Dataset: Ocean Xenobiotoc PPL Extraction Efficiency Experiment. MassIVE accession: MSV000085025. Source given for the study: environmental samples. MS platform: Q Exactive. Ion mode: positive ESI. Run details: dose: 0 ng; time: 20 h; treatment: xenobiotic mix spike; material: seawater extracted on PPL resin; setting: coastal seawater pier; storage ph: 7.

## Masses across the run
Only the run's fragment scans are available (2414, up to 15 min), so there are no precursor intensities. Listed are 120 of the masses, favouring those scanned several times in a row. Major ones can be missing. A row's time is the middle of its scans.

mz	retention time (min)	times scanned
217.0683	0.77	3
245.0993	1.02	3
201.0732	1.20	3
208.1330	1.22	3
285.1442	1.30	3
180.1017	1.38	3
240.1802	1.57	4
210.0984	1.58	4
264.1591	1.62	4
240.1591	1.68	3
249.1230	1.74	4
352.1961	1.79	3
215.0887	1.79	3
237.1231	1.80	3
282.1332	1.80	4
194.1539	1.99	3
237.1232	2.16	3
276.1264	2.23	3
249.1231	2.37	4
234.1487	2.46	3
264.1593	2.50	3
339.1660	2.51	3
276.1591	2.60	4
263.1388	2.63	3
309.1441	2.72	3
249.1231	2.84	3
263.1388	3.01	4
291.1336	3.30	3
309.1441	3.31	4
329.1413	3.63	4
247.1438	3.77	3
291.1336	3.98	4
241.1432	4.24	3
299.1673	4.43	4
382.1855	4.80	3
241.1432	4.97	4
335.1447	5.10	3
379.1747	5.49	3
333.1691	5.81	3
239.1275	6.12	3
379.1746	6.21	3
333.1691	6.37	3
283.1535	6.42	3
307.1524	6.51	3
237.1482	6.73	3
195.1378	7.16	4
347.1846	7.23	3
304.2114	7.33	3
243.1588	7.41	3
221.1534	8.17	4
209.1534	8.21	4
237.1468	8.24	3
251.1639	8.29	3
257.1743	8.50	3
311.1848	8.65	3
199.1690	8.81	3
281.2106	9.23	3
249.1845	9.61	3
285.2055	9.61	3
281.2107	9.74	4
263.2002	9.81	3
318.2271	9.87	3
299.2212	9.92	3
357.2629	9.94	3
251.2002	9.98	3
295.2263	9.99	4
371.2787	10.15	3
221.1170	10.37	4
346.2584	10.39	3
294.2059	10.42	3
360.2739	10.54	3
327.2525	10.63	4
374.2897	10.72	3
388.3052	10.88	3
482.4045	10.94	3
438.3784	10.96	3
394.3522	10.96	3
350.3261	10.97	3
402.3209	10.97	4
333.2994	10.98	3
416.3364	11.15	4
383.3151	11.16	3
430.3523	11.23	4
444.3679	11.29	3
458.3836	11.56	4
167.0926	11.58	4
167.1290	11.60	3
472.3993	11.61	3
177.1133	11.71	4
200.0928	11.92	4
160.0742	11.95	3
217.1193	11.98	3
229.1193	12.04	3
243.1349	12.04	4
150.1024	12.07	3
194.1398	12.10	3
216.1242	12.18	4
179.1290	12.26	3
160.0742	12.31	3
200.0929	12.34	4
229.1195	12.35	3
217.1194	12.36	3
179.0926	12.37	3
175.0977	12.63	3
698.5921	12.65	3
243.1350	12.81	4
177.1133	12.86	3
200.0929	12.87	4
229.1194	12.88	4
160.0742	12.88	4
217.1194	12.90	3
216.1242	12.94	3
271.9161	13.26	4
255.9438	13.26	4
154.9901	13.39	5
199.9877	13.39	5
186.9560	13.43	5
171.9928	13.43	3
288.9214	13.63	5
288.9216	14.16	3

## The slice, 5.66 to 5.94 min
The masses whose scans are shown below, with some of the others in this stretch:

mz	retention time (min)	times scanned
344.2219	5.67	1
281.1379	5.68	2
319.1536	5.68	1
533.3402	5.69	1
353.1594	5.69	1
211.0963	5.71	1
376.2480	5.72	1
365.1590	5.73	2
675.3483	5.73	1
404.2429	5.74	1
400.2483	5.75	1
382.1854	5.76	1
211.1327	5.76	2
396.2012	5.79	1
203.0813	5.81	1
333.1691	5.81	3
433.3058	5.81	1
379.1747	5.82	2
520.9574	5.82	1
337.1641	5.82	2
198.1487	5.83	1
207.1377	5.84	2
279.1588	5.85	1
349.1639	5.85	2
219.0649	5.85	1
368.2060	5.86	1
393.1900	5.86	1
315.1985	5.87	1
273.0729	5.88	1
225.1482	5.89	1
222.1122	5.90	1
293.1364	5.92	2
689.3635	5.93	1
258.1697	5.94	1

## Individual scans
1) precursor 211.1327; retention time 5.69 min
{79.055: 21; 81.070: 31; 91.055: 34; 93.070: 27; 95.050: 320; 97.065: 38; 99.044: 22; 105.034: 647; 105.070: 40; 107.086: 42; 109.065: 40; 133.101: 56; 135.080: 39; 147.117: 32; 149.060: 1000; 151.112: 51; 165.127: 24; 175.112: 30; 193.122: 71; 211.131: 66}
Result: The ion is C12H19O3+.
Annotated peaks:
- 95.050 C6H7O+ loss of C6H12O2
- 105.034 C7H5O+
- 105.070 C8H9+ loss of C4H10O3
- 107.086 C8H11+ loss of C4H8O3
- 109.065 C7H9O+ loss of C5H10O2
- 149.060 C9H9O2+
- 151.112 C10H15O+ loss of C2H4O2
- 193.122 C12H17O2+ loss of H2O
- 211.131 C12H19O3+ precursor

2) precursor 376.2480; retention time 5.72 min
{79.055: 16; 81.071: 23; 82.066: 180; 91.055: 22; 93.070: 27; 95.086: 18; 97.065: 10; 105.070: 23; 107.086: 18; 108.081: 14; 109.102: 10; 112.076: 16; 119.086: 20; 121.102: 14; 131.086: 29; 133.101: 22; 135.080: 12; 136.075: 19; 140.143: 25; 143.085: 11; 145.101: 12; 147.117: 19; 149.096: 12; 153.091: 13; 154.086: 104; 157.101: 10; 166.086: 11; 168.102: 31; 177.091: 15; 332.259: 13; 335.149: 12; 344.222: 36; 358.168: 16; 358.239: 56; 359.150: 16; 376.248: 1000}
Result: Likely formula C22H33NO4 ([M+H]+, ion C22H34NO4+).
Annotated peaks:
- 79.055 C6H7+
- 81.071 C6H9+
- 82.066 C5H8N+
- 91.055 C7H7+
- 93.070 C7H9+
- 95.086 C7H11+
- 97.065 C6H9O+
- 105.070 C8H9+
- 107.086 C8H11+
- 108.081 C7H10N+
- 109.102 C8H13+
- 112.076 C6H10NO+
- 119.086 C9H11+
- 131.086 C10H11+
- 135.080 C9H11O+
- 136.075 C8H10NO+
- 140.143 C9H18N+
- 143.085 C11H11+
- 145.101 C11H13+
- 147.117 C11H15+
- 149.096 C10H13O+
- 153.091 C9H13O2+
- 154.086 C8H12NO2+
- 157.101 C12H13+
- 166.086 C9H12NO2+
- 168.102 C9H14NO2+
- 177.091 C11H13O2+ loss of C11H21NO2
- 332.259 C21H34NO2+ loss of CO2
- 344.222 C21H30NO3+ loss of CH4O
- 358.239 C22H32NO3+ loss of H2O
- 376.248 C22H34NO4+ precursor

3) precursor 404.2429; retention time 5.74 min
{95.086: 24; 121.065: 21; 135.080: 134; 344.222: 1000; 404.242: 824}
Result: The ion is C23H34NO5+.
Annotated peaks:
- 135.080 C9H11O+
- 344.222 C21H30NO3+ loss of C2H4O2
- 404.242 C23H34NO5+ precursor

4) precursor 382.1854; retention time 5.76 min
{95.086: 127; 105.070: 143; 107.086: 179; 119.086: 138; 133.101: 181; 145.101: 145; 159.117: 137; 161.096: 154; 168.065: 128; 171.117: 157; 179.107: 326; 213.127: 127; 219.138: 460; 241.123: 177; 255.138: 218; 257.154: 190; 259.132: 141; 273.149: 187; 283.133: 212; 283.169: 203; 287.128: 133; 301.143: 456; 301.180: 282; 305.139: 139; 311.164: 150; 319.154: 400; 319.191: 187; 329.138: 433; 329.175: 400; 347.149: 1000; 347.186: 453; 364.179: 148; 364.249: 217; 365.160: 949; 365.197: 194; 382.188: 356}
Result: Likely formula C19H24O7 ([M+NH4]+, ion C19H28NO7+).
Annotated peaks:
- 95.086 C7H11+
- 105.070 C8H9+
- 107.086 C8H11+
- 119.086 C9H11+
- 145.101 C11H13+
- 159.117 C12H15+
- 161.096 C11H13O+
- 168.065 C8H10NO3+
- 171.117 C13H15+
- 179.107 C11H15O2+
- 213.127 C15H17O+ loss of C4H11NO6
- 219.138 C14H19O2+ loss of C5H9NO5
- 241.123 C16H17O2+
- 255.138 C17H19O2+
- 257.154 C17H21O2+ loss of C2H7NO5
- 273.149 C17H21O3+ loss of C2H7NO4
- 283.133 C18H19O3+
- 287.128 C17H19O4+
- 301.143 C18H21O4+
- 305.139 C17H21O5+ loss of C2H7NO2
- 319.154 C18H23O5+ loss of CH5NO2
- 347.149 C19H23O6+ loss of H2O + NH3
- 365.160 C19H25O7+ loss of NH3
- 382.188 C19H28NO7+ precursor

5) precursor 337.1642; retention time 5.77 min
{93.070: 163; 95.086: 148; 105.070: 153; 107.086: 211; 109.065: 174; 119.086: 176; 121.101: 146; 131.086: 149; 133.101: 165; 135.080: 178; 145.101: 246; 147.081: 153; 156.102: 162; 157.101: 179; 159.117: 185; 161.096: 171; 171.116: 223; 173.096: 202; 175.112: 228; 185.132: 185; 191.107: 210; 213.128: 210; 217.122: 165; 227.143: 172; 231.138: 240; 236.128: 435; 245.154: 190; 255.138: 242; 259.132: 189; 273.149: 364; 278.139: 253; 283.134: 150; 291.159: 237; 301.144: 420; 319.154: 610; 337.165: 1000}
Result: Likely formula C18H24O6 ([M+H]+, ion C18H25O6+).
Annotated peaks:
- 93.070 C7H9+
- 95.086 C7H11+
- 105.070 C8H9+
- 107.086 C8H11+
- 109.065 C7H9O+
- 119.086 C9H11+
- 131.086 C10H11+
- 135.080 C9H11O+
- 145.101 C11H13+ loss of C7H12O6
- 147.081 C10H11O+ loss of C8H14O5
- 157.101 C12H13+ loss of C6H12O6
- 159.117 C12H15+ loss of C6H10O6
- 161.096 C11H13O+ loss of C7H12O5
- 171.116 C13H15+ loss of C5H10O6
- 173.096 C12H13O+ loss of C6H12O5
- 175.112 C12H15O+ loss of C6H10O5
- 185.132 C14H17+ loss of C4H8O6
- 191.107 C12H15O2+ loss of C6H10O4
- 213.128 C15H17O+ loss of C3H8O5
- 217.122 C14H17O2+ loss of C4H8O4
- 227.143 C16H19O+ loss of C2H6O5
- 231.138 C15H19O2+ loss of C3H6O4
- 245.154 C16H21O2+ loss of C2H4O4
- 255.138 C17H19O2+
- 273.149 C17H21O3+ loss of CH2O2 + H2O
- 283.134 C18H19O3+ loss of 3 H2O
- 291.159 C17H23O4+ loss of CH2O2
- 301.144 C18H21O4+ loss of 2 H2O
- 319.154 C18H23O5+ loss of H2O
- 337.165 C18H25O6+ precursor

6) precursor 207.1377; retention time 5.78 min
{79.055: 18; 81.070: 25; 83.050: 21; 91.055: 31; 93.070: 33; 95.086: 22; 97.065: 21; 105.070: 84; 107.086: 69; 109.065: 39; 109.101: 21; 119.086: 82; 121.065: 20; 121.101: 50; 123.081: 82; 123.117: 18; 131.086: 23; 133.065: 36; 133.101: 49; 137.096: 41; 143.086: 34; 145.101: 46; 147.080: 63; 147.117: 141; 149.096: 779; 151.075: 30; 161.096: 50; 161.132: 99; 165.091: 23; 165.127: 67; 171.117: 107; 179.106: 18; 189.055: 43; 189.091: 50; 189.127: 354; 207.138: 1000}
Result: Likely formula C13H18O2 ([M+H]+, ion C13H19O2+).
Annotated peaks:
- 93.070 C7H9+ loss of C6H10O2
- 105.070 C8H9+ loss of C5H10O2
- 107.086 C8H11+ loss of C5H8O2
- 109.065 C7H9O+ loss of C6H10O
- 119.086 C9H11+ loss of C4H8O2
- 133.065 C9H9O+ loss of C4H10O
- 137.096 C9H13O+ loss of C4H6O
- 143.086 C11H11+
- 145.101 C11H13+ loss of C2H6O2
- 147.080 C10H11O+ loss of C3H8O
- 147.117 C11H15+ loss of C2H4O2
- 149.096 C10H13O+ loss of C3H6O
- 161.096 C11H13O+ loss of C2H6O
- 161.132 C12H17+ loss of CH2O2
- 165.127 C11H17O+ loss of C2H2O
- 171.117 C13H15+ loss of 2 H2O
- 189.127 C13H17O+ loss of H2O
- 207.138 C13H19O2+ precursor
Chance of each structure for C13H18O2 [M+H]+:
- 4-Oxo-b-ionone, CC(=O)C=CC1=C(C)C(=O)CCC1(C)C (7%)
- CC1=CCC2(O1)C(C)=CC(=O)CC2(C)C (6%)
- 3,5,5-trimethyl-4-[(E)-3-oxobut-1-enyl]cyclohex-3-en-1-one, CC(=O)C=CC1=C(C)CC(=O)CC1(C)C (5%)
- none of these (82%)

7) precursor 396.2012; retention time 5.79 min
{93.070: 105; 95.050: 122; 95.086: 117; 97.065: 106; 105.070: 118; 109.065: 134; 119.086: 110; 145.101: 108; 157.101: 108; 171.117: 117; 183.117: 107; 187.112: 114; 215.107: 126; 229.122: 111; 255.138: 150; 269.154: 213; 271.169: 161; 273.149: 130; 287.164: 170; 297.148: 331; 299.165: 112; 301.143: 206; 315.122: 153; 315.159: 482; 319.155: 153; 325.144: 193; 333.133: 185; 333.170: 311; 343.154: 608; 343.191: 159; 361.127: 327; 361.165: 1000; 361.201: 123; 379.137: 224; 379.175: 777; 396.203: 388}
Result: Likely formula C20H26O7 ([M+NH4]+, ion C20H30NO7+).
Annotated peaks:
- 93.070 C7H9+
- 95.050 C6H7O+
- 95.086 C7H11+
- 97.065 C6H9O+
- 105.070 C8H9+
- 109.065 C7H9O+
- 119.086 C9H11+
- 145.101 C11H13+
- 157.101 C12H13+
- 171.117 C13H15+
- 183.117 C14H15+
- 187.112 C13H15O+
- 215.107 C14H15O2+ loss of C6H15NO5
- 229.122 C15H17O2+ loss of C5H13NO5
- 255.138 C17H19O2+
- 269.154 C18H21O2+
- 271.169 C18H23O2+ loss of C2H7NO5
- 273.149 C17H21O3+ loss of C3H9NO4
- 287.164 C18H23O3+ loss of C2H7NO4
- 297.148 C19H21O3+
- 299.165 C19H23O3+
- 301.143 C18H21O4+
- 315.159 C19H23O4+
- 319.155 C18H23O5+ loss of C2H7NO2
- 325.144 C20H21O4+
- 333.133 C18H21O6+
- 333.170 C19H25O5+ loss of CH5NO2
- 343.154 C20H23O5+ loss of 2 H2O + NH3
- 361.165 C20H25O6+ loss of H2O + NH3
- 379.175 C20H27O7+ loss of NH3
- 396.203 C20H30NO7+ precursor

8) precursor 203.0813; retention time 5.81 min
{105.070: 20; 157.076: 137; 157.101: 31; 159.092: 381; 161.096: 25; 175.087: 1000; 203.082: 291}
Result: The ion is C11H11N2O2+.
Annotated peaks:
- 157.076 C10H9N2+ loss of CH2O2
- 159.092 C10H11N2+ loss of CO2
- 175.087 C10H11N2O+ loss of CO
- 203.082 C11H11N2O2+ precursor

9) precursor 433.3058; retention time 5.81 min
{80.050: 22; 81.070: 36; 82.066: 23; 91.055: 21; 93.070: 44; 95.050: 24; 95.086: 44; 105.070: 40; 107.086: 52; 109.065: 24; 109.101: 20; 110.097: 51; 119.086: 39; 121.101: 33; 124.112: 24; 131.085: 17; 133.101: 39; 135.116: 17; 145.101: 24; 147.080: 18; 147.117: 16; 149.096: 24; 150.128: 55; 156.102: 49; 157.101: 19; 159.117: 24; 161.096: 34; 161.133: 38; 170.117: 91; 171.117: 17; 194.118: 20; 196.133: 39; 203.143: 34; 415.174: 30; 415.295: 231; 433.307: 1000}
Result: The ion is C25H41N2O4+.
Annotated peaks:
- 80.050 C5H6N+
- 81.070 C6H9+
- 82.066 C5H8N+
- 91.055 C7H7+
- 93.070 C7H9+
- 95.050 C6H7O+
- 95.086 C7H11+
- 105.070 C8H9+
- 107.086 C8H11+
- 109.065 C7H9O+
- 109.101 C8H13+
- 110.097 C7H12N+
- 119.086 C9H11+
- 124.112 C8H14N+
- 131.085 C10H11+
- 135.116 C10H15+
- 145.101 C11H13+
- 147.080 C10H11O+
- 147.117 C11H15+
- 149.096 C10H13O+
- 150.128 C10H16N+
- 156.102 C8H14NO2+
- 157.101 C12H13+
- 159.117 C12H15+
- 161.096 C11H13O+
- 161.133 C12H17+
- 170.117 C9H16NO2+
- 171.117 C13H15+
- 194.118 C11H16NO2+
- 196.133 C11H18NO2+
- 203.143 C14H19O+
- 415.295 C25H39N2O3+ loss of H2O
- 433.307 C25H41N2O4+ precursor

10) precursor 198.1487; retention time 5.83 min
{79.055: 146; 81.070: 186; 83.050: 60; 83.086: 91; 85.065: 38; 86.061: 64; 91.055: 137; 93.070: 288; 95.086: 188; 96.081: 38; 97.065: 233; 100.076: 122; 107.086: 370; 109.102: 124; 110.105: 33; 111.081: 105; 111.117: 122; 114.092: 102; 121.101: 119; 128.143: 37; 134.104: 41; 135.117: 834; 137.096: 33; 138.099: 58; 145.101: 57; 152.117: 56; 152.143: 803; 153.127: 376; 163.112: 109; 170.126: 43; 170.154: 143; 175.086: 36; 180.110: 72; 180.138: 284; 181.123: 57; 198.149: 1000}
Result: The ion is C11H20NO2+.
Annotated peaks:
- 79.055 C6H7+ loss of C5H13NO2
- 81.070 C6H9+ loss of C5H11NO2
- 83.050 C5H7O+ loss of C6H13NO
- 83.086 C6H11+ loss of C5H9NO2
- 85.065 C5H9O+ loss of C6H11NO
- 86.061 C4H8NO+ loss of C7H12O
- 91.055 C7H7+
- 93.070 C7H9+ loss of C4H11NO2
- 95.086 C7H11+ loss of C4H9NO2
- 96.081 C6H10N+ loss of C5H10O2
- 97.065 C6H9O+ loss of C5H11NO
- 100.076 C5H10NO+ loss of C6H10O
- 107.086 C8H11+ loss of C3H9NO2
- 109.102 C8H13+ loss of C3H7NO2
- 111.081 C7H11O+ loss of C4H9NO
- 111.117 C8H15+ loss of C3H5NO2
- 114.092 C6H12NO+ loss of C5H8O
- 128.143 C8H18N+ loss of C3H2O2
- 135.117 C10H15+ loss of CH5NO2
- 145.101 C11H13+ loss of 2 H2O + NH3
- 152.143 C10H18N+ loss of CH2O2
- 153.127 C10H17O+ loss of CH3NO
- 163.112 C11H15O+ loss of H2O + NH3
- 170.154 C10H20NO+ loss of CO
- 180.138 C11H18NO+ loss of H2O
- 181.123 C11H17O2+ loss of NH3
- 198.149 C11H20NO2+ precursor

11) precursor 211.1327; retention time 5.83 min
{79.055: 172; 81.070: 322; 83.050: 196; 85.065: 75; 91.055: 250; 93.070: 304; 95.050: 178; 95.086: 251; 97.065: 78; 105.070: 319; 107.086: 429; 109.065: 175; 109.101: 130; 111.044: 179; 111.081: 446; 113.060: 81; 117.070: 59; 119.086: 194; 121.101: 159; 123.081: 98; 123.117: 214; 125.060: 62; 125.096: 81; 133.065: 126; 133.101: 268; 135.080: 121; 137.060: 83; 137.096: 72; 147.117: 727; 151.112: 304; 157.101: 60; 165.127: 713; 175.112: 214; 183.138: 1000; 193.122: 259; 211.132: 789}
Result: The ion is C12H19O3+.
Annotated peaks:
- 79.055 C6H7+ loss of C6H12O3
- 81.070 C6H9+ loss of C6H10O3
- 83.050 C5H7O+ loss of C7H12O2
- 85.065 C5H9O+ loss of C7H10O2
- 91.055 C7H7+ loss of C5H12O3
- 93.070 C7H9+ loss of C5H10O3
- 95.050 C6H7O+ loss of C6H12O2
- 95.086 C7H11+ loss of C5H8O3
- 97.065 C6H9O+ loss of C6H10O2
- 105.070 C8H9+ loss of C4H10O3
- 107.086 C8H11+ loss of C4H8O3
- 109.065 C7H9O+ loss of C5H10O2
- 109.101 C8H13+ loss of C4H6O3
- 111.044 C6H7O2+ loss of C6H12O
- 111.081 C7H11O+ loss of C5H8O2
- 113.060 C6H9O2+ loss of C6H10O
- 117.070 C9H9+
- 119.086 C9H11+ loss of C3H8O3
- 123.117 C9H15+ loss of C3H4O3
- 125.060 C7H9O2+ loss of C5H10O
- 125.096 C8H13O+ loss of C4H6O2
- 133.065 C9H9O+
- 135.080 C9H11O+ loss of C3H8O2
- 137.060 C8H9O2+ loss of C4H10O
- 137.096 C9H13O+ loss of C3H6O2
- 147.117 C11H15+ loss of CH2O2 + H2O
- 151.112 C10H15O+ loss of C2H4O2
- 157.101 C12H13+ loss of 3 H2O
- 165.127 C11H17O+ loss of CH2O2
- 175.112 C12H15O+ loss of 2 H2O
- 183.138 C11H19O2+ loss of CO
- 193.122 C12H17O2+ loss of H2O
- 211.132 C12H19O3+ precursor

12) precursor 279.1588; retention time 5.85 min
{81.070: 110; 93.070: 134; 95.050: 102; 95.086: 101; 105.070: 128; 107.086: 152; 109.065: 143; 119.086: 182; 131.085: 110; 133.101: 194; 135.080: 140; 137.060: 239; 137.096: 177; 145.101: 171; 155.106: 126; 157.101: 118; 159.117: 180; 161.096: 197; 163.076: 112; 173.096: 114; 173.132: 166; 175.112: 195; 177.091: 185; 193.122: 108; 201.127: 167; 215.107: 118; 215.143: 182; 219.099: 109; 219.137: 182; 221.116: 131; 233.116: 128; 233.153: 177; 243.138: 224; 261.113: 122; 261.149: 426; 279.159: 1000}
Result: Level 3: related to the [M+H-2H2O]+ ion of Dihydroartemisinin, CC1CCC2C(C)C(O)OC3OC4(C)CCC1C32OO4, with +CH2O (+30.0106 Da). Ion formula C16H23O4+. The formula is firmer than the structure.
Annotated peaks:
- 81.070 C6H9+ loss of C10H14O4
- 93.070 C7H9+ loss of C9H14O4
- 95.050 C6H7O+ loss of C10H16O3
- 95.086 C7H11+ loss of C9H12O4
- 105.070 C8H9+ loss of C8H14O4
- 107.086 C8H11+ loss of C8H12O4
- 109.065 C7H9O+ loss of C9H14O3
- 119.086 C9H11+ loss of C7H12O4
- 131.085 C10H11+ loss of C6H12O4
- 135.080 C9H11O+ loss of C7H12O3
- 137.060 C8H9O2+ loss of C8H14O2
- 137.096 C9H13O+ loss of C7H10O3
- 145.101 C11H13+ loss of C5H10O4
- 157.101 C12H13+ loss of C4H10O4
- 161.096 C11H13O+ loss of C5H10O3
- 163.076 C10H11O2+ loss of C6H12O2
- 173.096 C12H13O+ loss of C4H10O3
- 175.112 C12H15O+ loss of C4H8O3
- 177.091 C11H13O2+ loss of C5H10O2
- 193.122 C12H17O2+ loss of C4H6O2
- 201.127 C14H17O+ loss of C2H6O3
- 215.143 C15H19O+ loss of CH2O2 + H2O
- 233.153 C15H21O2+ loss of CH2O2
- 243.138 C16H19O2+ loss of 2 H2O
- 261.149 C16H21O3+ loss of H2O
- 279.159 C16H23O4+ precursor

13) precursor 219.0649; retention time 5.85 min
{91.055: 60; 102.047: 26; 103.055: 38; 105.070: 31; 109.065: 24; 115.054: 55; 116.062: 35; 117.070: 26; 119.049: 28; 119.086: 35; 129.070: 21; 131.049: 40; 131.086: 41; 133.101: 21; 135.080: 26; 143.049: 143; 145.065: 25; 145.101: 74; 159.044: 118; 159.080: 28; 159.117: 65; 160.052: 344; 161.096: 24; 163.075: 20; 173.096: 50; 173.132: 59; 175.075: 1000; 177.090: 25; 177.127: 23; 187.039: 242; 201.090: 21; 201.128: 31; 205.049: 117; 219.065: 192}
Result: The ion is C12H11O4+.
Annotated peaks:
- 91.055 C7H7+ loss of C5H4O4
- 115.054 C9H7+ loss of C3H4O4
- 131.086 C10H11+ loss of C2O4
- 143.049 C10H7O+ loss of C2H4O3
- 159.044 C10H7O2+ loss of C2H4O2
- 160.052 C10H8O2+•
- 175.075 C11H11O2+ loss of CO2
- 187.039 C11H7O3+ loss of CH4O
- 205.049 C11H9O4+ loss of CH2
- 219.065 C12H11O4+ precursor

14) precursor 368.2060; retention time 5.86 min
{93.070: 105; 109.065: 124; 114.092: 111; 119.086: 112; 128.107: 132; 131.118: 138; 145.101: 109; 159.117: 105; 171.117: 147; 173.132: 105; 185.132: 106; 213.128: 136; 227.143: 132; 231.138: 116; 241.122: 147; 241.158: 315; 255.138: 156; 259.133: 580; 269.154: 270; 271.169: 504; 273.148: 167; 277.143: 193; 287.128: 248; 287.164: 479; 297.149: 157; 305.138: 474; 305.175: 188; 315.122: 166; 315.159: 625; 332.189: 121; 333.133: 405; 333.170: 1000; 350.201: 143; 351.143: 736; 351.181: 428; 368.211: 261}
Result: Likely formula C19H26O6 ([M+NH4]+, ion C19H30NO6+).
Annotated peaks:
- 93.070 C7H9+
- 109.065 C7H9O+
- 119.086 C9H11+
- 145.101 C11H13+
- 159.117 C12H15+
- 171.117 C13H15+ loss of C6H15NO6
- 173.132 C13H17+ loss of C6H13NO6
- 185.132 C14H17+ loss of C5H13NO6
- 227.143 C16H19O+
- 231.138 C15H19O2+ loss of C4H11NO4
- 241.122 C16H17O2+
- 241.158 C17H21O+
- 255.138 C17H19O2+
- 259.133 C16H19O3+
- 269.154 C18H21O2+
- 273.148 C17H21O3+
- 277.143 C16H21O4+ loss of C3H9NO2
- 287.128 C17H19O4+
- 287.164 C18H23O3+
- 297.149 C19H21O3+
- 305.138 C17H21O5+
- 305.175 C18H25O4+ loss of CH5NO2
- 315.159 C19H23O4+ loss of 2 H2O + NH3
- 333.170 C19H25O5+ loss of H2O + NH3
- 351.181 C19H27O6+ loss of NH3
- 368.211 C19H30NO6+ precursor

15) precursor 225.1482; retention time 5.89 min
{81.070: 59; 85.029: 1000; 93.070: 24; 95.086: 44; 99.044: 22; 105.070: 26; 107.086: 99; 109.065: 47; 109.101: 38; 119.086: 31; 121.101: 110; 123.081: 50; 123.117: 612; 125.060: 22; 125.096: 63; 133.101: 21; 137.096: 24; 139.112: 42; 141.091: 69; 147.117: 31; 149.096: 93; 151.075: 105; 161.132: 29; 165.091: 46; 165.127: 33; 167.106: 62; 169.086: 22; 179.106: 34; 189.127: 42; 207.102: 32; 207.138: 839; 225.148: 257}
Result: The ion is C13H21O3+.
Annotated peaks:
- 81.070 C6H9+ loss of C7H12O3
- 85.029 C4H5O2+ loss of C9H16O
- 95.086 C7H11+ loss of C6H10O3
- 107.086 C8H11+ loss of C5H10O3
- 109.065 C7H9O+ loss of C6H12O2
- 123.117 C9H15+ loss of C4H6O3
- 125.096 C8H13O+ loss of C5H8O2
- 139.112 C9H15O+ loss of C4H6O2
- 141.091 C8H13O2+ loss of C5H8O
- 149.096 C10H13O+ loss of C3H8O2
- 151.075 C9H11O2+ loss of C4H10O
- 165.091 C10H13O2+ loss of C3H8O
- 167.106 C10H15O2+ loss of C3H6O
- 189.127 C13H17O+ loss of 2 H2O
- 207.138 C13H19O2+ loss of H2O
- 225.148 C13H21O3+ precursor

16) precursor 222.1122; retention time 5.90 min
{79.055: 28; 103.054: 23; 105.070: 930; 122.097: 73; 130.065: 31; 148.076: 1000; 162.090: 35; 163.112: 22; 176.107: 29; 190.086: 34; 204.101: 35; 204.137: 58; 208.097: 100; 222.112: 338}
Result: Likely formula C12H15NO3 ([M+H]+, ion C12H16NO3+). Class: Fatty Acyls.
Annotated peaks:
- 105.070 C8H9+ loss of C4H7NO3
- 122.097 C8H12N+ loss of C4H4O3
- 148.076 C9H10NO+ loss of C3H6O2
- 208.097 C11H14NO3+ loss of CH2
- 222.112 C12H16NO3+ precursor
Chance of each structure for C12H15NO3 [M+H]+:
- methyl 3-oxo-3-(2-phenylethylamino)propanoate, COC(=O)CC(=O)NCCc1ccccc1 (18%)
- O=C(O)CCC(=O)NCCc1ccccc1 (4%)
- none of these (78%)

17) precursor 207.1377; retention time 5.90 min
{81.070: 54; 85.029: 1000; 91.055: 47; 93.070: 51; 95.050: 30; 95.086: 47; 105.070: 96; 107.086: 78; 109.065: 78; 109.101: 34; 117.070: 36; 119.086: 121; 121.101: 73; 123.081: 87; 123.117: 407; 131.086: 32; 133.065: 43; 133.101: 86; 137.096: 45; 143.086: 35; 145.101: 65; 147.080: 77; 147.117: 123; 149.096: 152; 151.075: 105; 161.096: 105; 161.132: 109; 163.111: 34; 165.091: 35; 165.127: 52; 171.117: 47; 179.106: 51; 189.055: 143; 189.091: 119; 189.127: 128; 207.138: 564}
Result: The ion is C13H19O2+.
Annotated peaks:
- 81.070 C6H9+ loss of C7H10O2
- 85.029 C4H5O2+ loss of C9H14
- 91.055 C7H7+ loss of C6H12O2
- 93.070 C7H9+ loss of C6H10O2
- 95.086 C7H11+ loss of C6H8O2
- 105.070 C8H9+ loss of C5H10O2
- 107.086 C8H11+ loss of C5H8O2
- 109.065 C7H9O+ loss of C6H10O
- 119.086 C9H11+ loss of C4H8O2
- 123.117 C9H15+ loss of C4H4O2
- 133.065 C9H9O+ loss of C4H10O
- 137.096 C9H13O+ loss of C4H6O
- 145.101 C11H13+ loss of C2H6O2
- 147.080 C10H11O+ loss of C3H8O
- 147.117 C11H15+ loss of C2H4O2
- 149.096 C10H13O+ loss of C3H6O
- 151.075 C9H11O2+ loss of C4H8
- 161.096 C11H13O+ loss of C2H6O
- 161.132 C12H17+ loss of CH2O2
- 165.127 C11H17O+ loss of C2H2O
- 171.117 C13H15+ loss of 2 H2O
- 179.106 C11H15O2+ loss of C2H4
- 207.138 C13H19O2+ precursor

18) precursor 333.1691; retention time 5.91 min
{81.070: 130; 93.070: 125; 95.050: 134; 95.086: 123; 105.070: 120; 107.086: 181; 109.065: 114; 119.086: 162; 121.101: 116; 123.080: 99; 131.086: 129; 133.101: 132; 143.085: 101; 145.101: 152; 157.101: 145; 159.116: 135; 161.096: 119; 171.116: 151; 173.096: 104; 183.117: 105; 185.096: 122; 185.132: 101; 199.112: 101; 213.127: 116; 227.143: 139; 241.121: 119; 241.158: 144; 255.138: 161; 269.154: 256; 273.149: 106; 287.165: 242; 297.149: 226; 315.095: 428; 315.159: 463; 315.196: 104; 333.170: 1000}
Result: Elutes with scan 14, and the two masses fit one molecule, C19H26O6, as [M+NH4]+ there and [M+H-H2O]+ here. That would make the ion C19H25O5+.
Annotated peaks:
- 81.070 C6H9+
- 93.070 C7H9+
- 95.050 C6H7O+
- 95.086 C7H11+
- 105.070 C8H9+
- 107.086 C8H11+
- 109.065 C7H9O+
- 119.086 C9H11+
- 131.086 C10H11+
- 143.085 C11H11+ loss of C8H14O5
- 145.101 C11H13+ loss of C8H12O5
- 157.101 C12H13+ loss of C7H12O5
- 159.116 C12H15+ loss of C7H10O5
- 161.096 C11H13O+ loss of C8H12O4
- 171.116 C13H15+ loss of C6H10O5
- 173.096 C12H13O+ loss of C7H12O4
- 183.117 C14H15+ loss of C5H10O5
- 185.096 C13H13O+ loss of C6H12O4
- 199.112 C14H15O+ loss of C5H10O4
- 227.143 C16H19O+ loss of C3H6O4
- 241.158 C17H21O+ loss of C2H4O4
- 255.138 C17H19O2+ loss of C2H6O3
- 269.154 C18H21O2+ loss of CH2O2 + H2O
- 273.149 C17H21O3+ loss of C2H4O2
- 287.165 C18H23O3+ loss of CH2O2
- 297.149 C19H21O3+ loss of 2 H2O
- 315.159 C19H23O4+ loss of H2O
- 333.170 C19H25O5+ precursor

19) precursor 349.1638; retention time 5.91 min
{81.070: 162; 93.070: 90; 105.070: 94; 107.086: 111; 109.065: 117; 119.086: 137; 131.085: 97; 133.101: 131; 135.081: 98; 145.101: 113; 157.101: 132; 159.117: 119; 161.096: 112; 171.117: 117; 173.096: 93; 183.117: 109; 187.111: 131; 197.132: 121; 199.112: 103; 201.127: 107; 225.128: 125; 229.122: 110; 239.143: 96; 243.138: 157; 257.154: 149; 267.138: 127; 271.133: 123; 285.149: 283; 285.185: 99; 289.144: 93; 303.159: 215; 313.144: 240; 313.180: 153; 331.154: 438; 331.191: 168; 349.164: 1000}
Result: Likely formula C19H24O6 ([M+H]+, ion C19H25O6+).
Annotated peaks:
- 81.070 C6H9+
- 93.070 C7H9+
- 105.070 C8H9+
- 107.086 C8H11+
- 109.065 C7H9O+
- 119.086 C9H11+
- 131.085 C10H11+
- 135.081 C9H11O+
- 145.101 C11H13+
- 157.101 C12H13+ loss of C7H12O6
- 159.117 C12H15+ loss of C7H10O6
- 161.096 C11H13O+ loss of C8H12O5
- 171.117 C13H15+ loss of C6H10O6
- 173.096 C12H13O+ loss of C7H12O5
- 183.117 C14H15+ loss of C5H10O6
- 187.111 C13H15O+ loss of C6H10O5
- 197.132 C15H17+ loss of C4H8O6
- 199.112 C14H15O+ loss of C5H10O5
- 201.127 C14H17O+ loss of C5H8O5
- 225.128 C16H17O+ loss of C3H8O5
- 229.122 C15H17O2+ loss of C4H8O4
- 239.143 C17H19O+ loss of C2H6O5
- 243.138 C16H19O2+ loss of C3H6O4
- 257.154 C17H21O2+ loss of C2H4O4
- 267.138 C18H19O2+
- 271.133 C17H19O3+ loss of C2H6O3
- 285.149 C18H21O3+ loss of CH2O2 + H2O
- 289.144 C17H21O4+ loss of C2H4O2
- 303.159 C18H23O4+ loss of CH2O2
- 313.144 C19H21O4+ loss of 2 H2O
- 331.154 C19H23O5+ loss of H2O
- 349.164 C19H25O6+ precursor

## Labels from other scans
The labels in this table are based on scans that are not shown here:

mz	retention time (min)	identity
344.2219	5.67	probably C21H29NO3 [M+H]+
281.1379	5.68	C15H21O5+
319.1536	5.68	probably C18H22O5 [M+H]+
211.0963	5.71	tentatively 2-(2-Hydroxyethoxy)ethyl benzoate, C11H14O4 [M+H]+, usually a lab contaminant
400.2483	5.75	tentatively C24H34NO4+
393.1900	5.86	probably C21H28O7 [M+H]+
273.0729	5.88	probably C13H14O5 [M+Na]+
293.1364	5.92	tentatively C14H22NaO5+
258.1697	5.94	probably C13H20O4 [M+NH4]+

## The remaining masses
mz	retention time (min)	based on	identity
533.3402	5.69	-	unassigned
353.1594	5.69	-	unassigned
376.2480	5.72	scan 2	probably C22H33NO4 [M+H]+
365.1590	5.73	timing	probably [M+H]+ of the molecule that gives 382.1854 (C19H24O7)
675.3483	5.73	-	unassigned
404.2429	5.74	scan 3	C23H34NO5+
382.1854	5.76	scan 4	probably C19H24O7 [M+NH4]+
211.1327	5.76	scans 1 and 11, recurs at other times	C12H19O3+ (perhaps background, or a peak's tail)
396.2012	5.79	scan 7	probably C20H26O7 [M+NH4]+
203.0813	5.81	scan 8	C11H11N2O2+
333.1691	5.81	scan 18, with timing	probably [M+H-H2O]+ of the molecule that gives 368.2060 (C19H26O6)
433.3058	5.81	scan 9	C25H41N2O4+
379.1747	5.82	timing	probably [M+H]+ of the molecule that gives 396.2012 (C20H26O7)
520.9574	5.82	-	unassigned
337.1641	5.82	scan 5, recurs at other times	probably C18H24O6 [M+H]+ (perhaps background, or a peak's tail)
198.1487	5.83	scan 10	C11H20NO2+
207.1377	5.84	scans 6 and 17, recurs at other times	probably C13H18O2 [M+H]+ (perhaps background, or a peak's tail)
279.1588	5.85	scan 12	C16H23O4+
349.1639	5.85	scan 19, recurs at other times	probably C19H24O6 [M+H]+ (perhaps background, or a peak's tail)
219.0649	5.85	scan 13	C12H11O4+
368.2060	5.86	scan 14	probably C19H26O6 [M+NH4]+
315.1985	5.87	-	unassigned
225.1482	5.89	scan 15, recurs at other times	C13H21O3+ (perhaps background, or a peak's tail)
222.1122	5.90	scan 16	probably C12H15NO3 [M+H]+
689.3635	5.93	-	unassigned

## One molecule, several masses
- At 5.76 min, 2 masses probably come from one molecule, C19H24O7: 382.1854 [M+NH4]+ and 365.1590 [M+H]+.
- At 5.79 min, 2 masses probably come from one molecule, C20H26O7: 396.2012 [M+NH4]+ and 379.1747 [M+H]+.
- At 5.86 min, 2 masses probably come from one molecule, C19H26O6: 368.2060 [M+NH4]+ and 333.1691 [M+H-H2O]+.